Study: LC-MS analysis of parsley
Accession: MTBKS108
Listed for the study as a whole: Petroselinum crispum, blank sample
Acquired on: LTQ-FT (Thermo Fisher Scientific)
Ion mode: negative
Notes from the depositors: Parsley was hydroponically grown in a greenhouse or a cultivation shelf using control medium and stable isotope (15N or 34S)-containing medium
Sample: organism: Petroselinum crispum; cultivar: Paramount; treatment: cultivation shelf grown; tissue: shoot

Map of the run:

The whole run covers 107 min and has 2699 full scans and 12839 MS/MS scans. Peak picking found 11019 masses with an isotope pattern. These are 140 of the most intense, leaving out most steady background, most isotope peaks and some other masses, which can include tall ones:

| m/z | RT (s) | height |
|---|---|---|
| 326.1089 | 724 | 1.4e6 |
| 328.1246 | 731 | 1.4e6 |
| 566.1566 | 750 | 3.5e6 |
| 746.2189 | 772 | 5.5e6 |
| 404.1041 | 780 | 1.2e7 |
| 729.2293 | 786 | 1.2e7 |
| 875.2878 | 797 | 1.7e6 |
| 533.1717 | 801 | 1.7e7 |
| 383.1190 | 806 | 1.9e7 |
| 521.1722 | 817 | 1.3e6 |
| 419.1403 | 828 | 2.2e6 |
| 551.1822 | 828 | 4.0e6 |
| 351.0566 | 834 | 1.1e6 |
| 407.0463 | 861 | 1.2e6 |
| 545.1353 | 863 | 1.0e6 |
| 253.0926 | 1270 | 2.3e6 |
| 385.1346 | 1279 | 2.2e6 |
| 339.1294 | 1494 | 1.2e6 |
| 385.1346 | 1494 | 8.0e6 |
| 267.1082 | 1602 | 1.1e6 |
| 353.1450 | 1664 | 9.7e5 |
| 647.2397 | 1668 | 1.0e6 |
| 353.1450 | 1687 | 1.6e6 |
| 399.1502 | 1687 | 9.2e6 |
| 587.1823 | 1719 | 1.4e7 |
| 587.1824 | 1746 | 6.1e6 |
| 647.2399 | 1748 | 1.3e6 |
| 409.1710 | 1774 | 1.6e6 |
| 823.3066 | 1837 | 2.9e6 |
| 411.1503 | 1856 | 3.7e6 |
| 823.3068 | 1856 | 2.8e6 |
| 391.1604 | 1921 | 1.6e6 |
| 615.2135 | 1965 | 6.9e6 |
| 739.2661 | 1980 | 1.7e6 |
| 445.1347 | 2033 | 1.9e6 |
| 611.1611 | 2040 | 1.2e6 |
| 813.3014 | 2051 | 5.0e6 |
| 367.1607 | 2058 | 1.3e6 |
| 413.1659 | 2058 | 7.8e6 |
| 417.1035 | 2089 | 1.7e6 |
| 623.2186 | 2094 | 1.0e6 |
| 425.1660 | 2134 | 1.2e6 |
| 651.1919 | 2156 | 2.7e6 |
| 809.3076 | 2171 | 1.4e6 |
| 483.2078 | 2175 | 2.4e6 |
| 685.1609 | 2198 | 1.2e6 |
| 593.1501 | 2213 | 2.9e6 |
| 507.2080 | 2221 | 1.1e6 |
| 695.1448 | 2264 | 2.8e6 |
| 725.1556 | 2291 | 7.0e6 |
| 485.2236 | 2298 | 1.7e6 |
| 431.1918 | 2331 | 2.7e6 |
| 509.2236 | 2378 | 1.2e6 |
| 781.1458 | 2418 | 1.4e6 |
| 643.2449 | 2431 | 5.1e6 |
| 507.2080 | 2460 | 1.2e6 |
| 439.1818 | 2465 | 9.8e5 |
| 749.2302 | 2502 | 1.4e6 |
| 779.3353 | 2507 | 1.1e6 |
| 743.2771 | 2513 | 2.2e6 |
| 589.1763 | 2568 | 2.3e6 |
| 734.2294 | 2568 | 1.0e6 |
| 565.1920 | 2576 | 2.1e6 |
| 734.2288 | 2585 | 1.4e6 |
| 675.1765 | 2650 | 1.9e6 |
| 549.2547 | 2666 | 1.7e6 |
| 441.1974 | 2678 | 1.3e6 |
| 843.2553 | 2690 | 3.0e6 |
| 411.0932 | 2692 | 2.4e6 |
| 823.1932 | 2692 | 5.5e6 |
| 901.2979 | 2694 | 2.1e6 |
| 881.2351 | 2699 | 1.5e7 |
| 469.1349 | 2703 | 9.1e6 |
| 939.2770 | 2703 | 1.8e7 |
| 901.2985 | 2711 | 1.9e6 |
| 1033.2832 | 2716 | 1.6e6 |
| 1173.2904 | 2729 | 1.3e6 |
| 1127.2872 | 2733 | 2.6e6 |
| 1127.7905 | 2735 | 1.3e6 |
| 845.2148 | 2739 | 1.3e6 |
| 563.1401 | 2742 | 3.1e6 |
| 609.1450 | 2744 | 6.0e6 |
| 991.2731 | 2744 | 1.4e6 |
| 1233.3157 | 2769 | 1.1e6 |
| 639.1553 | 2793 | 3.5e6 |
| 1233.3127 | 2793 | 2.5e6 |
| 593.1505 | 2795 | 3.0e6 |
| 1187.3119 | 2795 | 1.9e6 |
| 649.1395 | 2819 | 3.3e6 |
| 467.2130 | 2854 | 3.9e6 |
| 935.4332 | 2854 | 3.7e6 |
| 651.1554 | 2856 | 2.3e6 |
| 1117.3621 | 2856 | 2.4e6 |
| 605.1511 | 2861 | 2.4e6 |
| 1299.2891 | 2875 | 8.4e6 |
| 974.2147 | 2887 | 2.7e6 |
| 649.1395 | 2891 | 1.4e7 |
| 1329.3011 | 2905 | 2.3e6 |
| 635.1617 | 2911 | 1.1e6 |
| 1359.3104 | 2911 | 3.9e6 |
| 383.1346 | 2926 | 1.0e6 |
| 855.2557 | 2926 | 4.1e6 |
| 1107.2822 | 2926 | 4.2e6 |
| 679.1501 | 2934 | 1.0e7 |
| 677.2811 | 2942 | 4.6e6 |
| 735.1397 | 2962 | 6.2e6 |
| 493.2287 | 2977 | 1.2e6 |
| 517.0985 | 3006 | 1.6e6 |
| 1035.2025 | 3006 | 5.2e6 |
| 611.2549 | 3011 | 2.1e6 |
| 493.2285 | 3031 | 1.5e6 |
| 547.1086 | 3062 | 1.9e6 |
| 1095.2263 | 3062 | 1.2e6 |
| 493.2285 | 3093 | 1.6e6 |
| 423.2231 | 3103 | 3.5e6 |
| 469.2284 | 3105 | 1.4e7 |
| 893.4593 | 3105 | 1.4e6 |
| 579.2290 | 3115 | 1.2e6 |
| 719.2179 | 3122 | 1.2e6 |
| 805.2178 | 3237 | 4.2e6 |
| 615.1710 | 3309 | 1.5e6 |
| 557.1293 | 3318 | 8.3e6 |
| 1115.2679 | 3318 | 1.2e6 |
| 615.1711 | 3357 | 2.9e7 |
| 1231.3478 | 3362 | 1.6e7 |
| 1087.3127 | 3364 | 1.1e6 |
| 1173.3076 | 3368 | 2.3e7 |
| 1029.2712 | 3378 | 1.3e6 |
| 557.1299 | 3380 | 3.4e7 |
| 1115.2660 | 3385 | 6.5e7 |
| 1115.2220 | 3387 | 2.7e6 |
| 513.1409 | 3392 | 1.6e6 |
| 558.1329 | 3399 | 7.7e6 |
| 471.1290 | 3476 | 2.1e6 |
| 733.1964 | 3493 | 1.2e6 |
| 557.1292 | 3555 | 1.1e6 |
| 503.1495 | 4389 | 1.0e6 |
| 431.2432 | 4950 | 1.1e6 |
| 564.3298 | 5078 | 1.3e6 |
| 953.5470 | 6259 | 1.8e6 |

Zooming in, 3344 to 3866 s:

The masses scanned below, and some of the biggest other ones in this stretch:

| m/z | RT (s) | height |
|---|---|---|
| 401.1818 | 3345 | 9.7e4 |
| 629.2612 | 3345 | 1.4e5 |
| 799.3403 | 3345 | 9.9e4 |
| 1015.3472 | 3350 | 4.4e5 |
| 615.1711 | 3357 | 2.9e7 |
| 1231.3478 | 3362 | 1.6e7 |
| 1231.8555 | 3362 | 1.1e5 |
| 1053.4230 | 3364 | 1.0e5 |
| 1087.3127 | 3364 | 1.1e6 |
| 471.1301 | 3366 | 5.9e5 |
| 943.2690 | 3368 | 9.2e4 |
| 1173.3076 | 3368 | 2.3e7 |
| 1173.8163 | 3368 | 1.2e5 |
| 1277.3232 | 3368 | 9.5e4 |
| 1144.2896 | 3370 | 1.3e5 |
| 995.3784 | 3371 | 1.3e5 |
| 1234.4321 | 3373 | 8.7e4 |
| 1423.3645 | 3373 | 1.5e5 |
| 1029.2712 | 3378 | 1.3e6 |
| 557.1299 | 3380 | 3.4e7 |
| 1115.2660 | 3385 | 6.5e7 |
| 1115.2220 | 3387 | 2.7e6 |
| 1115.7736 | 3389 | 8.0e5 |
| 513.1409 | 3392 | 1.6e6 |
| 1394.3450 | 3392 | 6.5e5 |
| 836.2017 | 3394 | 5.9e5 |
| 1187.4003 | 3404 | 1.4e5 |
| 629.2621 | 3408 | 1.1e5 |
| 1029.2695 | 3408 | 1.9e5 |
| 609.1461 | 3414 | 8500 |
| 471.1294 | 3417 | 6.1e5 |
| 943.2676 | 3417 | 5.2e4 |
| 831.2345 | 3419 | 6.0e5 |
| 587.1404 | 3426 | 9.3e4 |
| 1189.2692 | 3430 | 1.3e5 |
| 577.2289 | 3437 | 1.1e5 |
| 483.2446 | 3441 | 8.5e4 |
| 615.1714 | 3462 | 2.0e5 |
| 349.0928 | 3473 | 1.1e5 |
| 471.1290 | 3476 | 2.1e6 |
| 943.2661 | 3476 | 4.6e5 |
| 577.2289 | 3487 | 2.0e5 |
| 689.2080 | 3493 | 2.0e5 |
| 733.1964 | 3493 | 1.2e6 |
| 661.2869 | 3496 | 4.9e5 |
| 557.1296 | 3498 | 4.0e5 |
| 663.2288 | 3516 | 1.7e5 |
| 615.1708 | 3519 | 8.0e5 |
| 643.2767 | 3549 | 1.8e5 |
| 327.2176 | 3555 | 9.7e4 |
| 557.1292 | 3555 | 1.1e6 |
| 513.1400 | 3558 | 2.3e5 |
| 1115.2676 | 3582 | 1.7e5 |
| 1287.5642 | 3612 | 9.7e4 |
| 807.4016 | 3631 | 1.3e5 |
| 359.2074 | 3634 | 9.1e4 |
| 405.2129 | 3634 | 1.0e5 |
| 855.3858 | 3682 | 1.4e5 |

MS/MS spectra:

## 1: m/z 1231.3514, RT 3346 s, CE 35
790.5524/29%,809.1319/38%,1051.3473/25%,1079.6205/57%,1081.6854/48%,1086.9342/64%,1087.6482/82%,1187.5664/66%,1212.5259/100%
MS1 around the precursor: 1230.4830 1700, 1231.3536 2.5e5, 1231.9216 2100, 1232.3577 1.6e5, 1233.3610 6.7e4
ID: Ion formula probably C60H63O28-. This ion alone may not settle the call. Much of the strong signal is not assigned to this ion.

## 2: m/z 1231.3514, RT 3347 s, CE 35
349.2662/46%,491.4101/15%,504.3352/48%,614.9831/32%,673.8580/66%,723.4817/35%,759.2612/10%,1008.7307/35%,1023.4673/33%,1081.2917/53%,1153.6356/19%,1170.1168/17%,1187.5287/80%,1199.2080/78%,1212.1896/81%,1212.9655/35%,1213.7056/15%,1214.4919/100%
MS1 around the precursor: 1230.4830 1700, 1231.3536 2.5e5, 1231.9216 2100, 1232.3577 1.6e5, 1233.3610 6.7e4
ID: Ion formula probably C60H63O28-. This ion alone may not settle the call. Much of the strong signal is not assigned to this ion.

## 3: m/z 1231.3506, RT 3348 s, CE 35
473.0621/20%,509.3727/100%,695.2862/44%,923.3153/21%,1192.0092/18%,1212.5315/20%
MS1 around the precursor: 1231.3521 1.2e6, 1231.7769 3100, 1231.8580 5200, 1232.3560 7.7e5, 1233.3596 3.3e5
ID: Ion formula probably C60H63O28-. This ion alone may not settle the call.

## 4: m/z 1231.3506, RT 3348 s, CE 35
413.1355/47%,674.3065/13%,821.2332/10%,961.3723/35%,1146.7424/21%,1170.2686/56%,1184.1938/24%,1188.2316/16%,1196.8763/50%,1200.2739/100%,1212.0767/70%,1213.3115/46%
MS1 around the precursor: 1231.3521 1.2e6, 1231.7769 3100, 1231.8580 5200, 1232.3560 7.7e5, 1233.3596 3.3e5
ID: Ion formula probably C60H63O28-. This ion alone may not settle the call. Much of the strong signal is not assigned to this ion.

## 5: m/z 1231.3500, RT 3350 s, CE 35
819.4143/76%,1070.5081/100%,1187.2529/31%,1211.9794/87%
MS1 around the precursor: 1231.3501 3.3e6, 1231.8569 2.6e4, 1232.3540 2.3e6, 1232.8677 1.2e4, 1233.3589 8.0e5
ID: Ion formula probably C60H63O28-. Much of the strong signal is not assigned to this ion.

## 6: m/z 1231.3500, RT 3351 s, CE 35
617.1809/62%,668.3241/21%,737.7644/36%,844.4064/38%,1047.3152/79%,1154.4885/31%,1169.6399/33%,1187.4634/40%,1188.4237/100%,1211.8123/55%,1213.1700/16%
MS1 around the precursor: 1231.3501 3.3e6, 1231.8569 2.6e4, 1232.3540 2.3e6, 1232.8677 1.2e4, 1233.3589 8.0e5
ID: Ion formula probably C60H63O28-. This ion alone may not settle the call. Much of the strong signal is not assigned to this ion.

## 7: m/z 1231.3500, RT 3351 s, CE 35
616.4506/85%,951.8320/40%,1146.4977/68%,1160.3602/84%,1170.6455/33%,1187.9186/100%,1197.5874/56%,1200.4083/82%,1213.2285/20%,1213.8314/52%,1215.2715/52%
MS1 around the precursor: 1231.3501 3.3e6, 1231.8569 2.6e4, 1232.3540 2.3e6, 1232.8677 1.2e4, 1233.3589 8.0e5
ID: Ion formula probably C60H63O28-. This ion alone may not settle the call. Much of the strong signal is not assigned to this ion.

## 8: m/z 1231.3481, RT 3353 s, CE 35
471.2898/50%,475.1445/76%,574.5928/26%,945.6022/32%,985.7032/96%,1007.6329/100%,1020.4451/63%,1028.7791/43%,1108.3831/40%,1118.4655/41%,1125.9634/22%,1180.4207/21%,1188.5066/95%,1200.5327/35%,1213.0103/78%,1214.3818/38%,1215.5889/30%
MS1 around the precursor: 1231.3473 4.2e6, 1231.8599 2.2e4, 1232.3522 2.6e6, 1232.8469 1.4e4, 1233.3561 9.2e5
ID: Ion formula probably C60H63O28-. This ion alone may not settle the call. Much of the strong signal is not assigned to this ion.

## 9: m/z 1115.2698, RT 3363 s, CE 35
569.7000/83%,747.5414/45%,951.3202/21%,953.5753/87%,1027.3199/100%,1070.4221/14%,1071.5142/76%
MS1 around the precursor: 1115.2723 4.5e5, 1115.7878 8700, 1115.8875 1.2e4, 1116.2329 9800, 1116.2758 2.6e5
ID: Ion formula probably C54H51O26-. A better scan would help confirm this. Much of the strong signal is not assigned to this ion.

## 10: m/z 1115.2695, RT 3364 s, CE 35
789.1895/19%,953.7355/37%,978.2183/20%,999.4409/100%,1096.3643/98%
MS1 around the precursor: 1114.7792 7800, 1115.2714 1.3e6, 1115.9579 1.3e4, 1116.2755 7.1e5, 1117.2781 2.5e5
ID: Ion formula probably C54H51O26-. A better scan would help confirm this. Much of the strong signal is not assigned to this ion.

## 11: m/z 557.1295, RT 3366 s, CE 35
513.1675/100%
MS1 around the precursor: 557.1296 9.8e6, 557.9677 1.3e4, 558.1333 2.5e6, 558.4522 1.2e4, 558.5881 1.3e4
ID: Ion formula probably C27H25O13-. A better scan would help confirm this. Much of the strong signal is not assigned to this ion.

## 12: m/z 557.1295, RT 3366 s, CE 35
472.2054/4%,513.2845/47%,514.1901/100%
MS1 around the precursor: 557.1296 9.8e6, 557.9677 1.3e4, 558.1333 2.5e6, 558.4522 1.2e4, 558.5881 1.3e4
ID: Ion formula probably C27H25O13-. A better scan would help confirm this. Much of the strong signal is not assigned to this ion.

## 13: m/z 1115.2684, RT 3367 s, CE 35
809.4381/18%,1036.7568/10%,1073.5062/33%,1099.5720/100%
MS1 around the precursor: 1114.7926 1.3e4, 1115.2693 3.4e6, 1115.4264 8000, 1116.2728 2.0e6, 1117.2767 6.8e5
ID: Ion formula probably C54H51O26-. A better scan would help confirm this. Much of the strong signal is not assigned to this ion.

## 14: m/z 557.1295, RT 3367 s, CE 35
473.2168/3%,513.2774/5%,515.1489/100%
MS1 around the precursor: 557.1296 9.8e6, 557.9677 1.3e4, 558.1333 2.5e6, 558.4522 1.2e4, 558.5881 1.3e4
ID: Ion formula probably C27H25O13-. A better scan would help confirm this. Much of the strong signal is not assigned to this ion.

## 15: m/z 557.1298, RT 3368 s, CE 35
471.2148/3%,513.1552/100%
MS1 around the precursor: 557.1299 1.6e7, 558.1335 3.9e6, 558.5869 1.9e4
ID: Ion formula probably C27H25O13-. A better scan would help confirm this. Much of the strong signal is not assigned to this ion.

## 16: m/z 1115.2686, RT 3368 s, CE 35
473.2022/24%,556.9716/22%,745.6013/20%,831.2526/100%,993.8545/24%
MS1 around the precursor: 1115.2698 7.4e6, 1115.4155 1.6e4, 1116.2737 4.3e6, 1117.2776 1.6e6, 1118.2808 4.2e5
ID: Ion formula probably C54H51O26-. A better scan would help confirm this. Estimated probability 0.83.
Fragment ions: m/z 473.2022 C22H33O11- | m/z 831.2526 C43H43O17-

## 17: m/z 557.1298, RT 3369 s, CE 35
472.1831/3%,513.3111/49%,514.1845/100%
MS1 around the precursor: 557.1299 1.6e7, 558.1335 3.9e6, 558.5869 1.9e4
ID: Ion formula probably C27H25O13-. A better scan would help confirm this. Much of the strong signal is not assigned to this ion.

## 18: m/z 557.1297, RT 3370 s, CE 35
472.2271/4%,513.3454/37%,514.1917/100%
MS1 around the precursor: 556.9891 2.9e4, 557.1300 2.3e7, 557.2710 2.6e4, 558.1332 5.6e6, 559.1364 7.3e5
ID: Ion formula probably C27H25O13-. A better scan would help confirm this. Much of the strong signal is not assigned to this ion.

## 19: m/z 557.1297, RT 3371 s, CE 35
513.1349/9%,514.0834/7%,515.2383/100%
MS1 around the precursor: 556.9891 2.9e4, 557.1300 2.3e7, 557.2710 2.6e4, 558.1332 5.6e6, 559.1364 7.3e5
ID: Ion formula probably C27H25O13-. A better scan would help confirm this. Much of the strong signal is not assigned to this ion.

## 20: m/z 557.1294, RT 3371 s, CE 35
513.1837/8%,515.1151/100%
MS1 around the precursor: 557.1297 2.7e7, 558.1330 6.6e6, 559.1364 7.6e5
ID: Ion formula probably C27H25O13-. A better scan would help confirm this.

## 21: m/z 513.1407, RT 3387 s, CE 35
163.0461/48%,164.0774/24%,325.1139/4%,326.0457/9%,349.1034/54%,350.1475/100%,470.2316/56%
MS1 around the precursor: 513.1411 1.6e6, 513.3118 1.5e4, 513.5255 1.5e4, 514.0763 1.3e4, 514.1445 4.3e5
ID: Ion formula C26H25O11-; adduct and structure open. A better scan would help confirm this. Much of the strong signal is not assigned to this ion.

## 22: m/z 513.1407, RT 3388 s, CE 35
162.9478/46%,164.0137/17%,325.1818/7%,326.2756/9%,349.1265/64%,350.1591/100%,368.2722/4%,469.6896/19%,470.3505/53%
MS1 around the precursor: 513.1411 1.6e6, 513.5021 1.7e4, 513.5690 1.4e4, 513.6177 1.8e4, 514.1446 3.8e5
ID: Ion formula C26H25O11-; adduct and structure open. A better scan would help confirm this. Much of the strong signal is not assigned to this ion.

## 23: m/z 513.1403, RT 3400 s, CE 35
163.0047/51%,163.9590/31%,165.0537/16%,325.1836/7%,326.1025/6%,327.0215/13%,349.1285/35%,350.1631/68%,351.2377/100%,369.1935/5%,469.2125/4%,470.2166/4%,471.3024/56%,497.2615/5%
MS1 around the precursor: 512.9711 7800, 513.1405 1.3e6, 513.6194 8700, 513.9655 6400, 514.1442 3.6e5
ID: Ion formula C26H25O11-; adduct and structure open. A better scan would help confirm this. Much of the strong signal is not assigned to this ion.

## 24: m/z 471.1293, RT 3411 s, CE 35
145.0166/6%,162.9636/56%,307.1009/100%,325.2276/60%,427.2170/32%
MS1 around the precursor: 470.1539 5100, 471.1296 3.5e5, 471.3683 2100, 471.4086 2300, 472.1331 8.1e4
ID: Ion formula C24H23O10-; adduct and structure open. A better scan would help confirm this. Much of the strong signal is not assigned to this ion.

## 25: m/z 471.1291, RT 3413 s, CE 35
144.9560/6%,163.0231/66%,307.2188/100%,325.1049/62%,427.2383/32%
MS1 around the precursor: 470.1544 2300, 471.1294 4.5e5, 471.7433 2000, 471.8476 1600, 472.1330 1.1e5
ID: Ion formula C24H23O10-; adduct and structure open. A better scan would help confirm this. Much of the strong signal is not assigned to this ion.

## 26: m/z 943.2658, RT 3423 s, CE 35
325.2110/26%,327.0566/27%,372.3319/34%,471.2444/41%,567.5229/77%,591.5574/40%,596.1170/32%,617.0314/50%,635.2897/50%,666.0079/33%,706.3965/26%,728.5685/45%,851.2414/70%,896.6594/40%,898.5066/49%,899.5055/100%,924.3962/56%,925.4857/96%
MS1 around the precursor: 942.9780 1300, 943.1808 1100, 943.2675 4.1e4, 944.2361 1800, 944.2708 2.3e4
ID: Ion formula probably C48H47O20-. Much of the strong signal is not assigned to this ion.

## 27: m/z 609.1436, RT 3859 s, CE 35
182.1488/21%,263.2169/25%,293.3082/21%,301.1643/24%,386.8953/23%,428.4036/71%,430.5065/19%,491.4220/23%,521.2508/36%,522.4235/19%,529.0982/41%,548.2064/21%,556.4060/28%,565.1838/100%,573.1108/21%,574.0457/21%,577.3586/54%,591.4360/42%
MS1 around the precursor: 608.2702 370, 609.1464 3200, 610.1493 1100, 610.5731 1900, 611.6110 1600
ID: Ion formula C27H29O16-; adduct and structure open. A better scan would help confirm this. Much of the strong signal is not assigned to this ion.

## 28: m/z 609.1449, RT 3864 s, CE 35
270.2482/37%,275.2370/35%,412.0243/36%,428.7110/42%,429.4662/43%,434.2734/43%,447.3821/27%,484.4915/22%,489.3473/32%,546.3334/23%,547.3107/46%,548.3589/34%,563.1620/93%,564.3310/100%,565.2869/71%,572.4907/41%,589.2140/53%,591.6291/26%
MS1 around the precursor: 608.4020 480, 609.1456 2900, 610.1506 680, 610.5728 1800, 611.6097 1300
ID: Ion formula C27H29O16-; adduct and structure open. A better scan would help confirm this. Much of the strong signal is not assigned to this ion.

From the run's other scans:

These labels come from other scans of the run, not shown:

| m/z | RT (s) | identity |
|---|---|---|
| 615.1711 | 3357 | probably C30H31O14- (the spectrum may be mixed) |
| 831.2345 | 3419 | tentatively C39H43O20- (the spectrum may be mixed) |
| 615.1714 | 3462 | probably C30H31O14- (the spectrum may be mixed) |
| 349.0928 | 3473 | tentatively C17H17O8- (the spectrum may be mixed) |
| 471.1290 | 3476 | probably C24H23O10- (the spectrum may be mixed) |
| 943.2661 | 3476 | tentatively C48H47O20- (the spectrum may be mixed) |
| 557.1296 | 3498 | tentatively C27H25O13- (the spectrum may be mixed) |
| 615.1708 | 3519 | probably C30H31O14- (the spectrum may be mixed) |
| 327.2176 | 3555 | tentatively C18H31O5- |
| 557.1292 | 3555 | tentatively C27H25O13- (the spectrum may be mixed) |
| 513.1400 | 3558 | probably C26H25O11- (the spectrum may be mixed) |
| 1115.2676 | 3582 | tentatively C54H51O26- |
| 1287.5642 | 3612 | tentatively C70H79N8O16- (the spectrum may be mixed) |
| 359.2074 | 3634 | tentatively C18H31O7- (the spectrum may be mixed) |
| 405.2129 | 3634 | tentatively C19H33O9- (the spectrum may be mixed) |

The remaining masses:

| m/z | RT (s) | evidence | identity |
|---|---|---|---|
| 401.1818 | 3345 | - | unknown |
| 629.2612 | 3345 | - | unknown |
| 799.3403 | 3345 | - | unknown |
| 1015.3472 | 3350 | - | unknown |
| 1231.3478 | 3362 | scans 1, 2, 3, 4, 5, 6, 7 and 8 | tentatively C60H63O28- (the spectrum may be mixed) |
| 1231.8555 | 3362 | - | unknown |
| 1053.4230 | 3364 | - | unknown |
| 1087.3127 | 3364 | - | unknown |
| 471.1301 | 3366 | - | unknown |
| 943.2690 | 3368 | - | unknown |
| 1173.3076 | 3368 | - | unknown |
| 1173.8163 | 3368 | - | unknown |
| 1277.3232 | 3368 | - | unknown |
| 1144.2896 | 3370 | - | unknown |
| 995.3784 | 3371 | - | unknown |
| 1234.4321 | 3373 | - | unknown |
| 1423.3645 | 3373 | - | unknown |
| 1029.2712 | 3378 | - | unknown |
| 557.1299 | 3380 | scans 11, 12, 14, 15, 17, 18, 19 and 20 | tentatively C27H25O13- (the spectrum may be mixed) |
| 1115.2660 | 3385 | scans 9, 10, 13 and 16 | tentatively C54H51O26- (the spectrum may be mixed) |
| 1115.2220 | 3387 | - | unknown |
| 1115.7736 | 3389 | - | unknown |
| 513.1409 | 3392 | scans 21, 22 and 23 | probably C26H25O11- (the spectrum may be mixed) |
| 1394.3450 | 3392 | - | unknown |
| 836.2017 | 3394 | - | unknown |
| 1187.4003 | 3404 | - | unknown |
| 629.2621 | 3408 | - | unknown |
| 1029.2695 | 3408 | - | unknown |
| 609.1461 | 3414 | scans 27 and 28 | probably C27H29O16- (the spectrum may be mixed) |
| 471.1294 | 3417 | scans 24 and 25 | probably C24H23O10- (the spectrum may be mixed) |
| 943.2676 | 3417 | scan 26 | tentatively C48H47O20- (the spectrum may be mixed) |
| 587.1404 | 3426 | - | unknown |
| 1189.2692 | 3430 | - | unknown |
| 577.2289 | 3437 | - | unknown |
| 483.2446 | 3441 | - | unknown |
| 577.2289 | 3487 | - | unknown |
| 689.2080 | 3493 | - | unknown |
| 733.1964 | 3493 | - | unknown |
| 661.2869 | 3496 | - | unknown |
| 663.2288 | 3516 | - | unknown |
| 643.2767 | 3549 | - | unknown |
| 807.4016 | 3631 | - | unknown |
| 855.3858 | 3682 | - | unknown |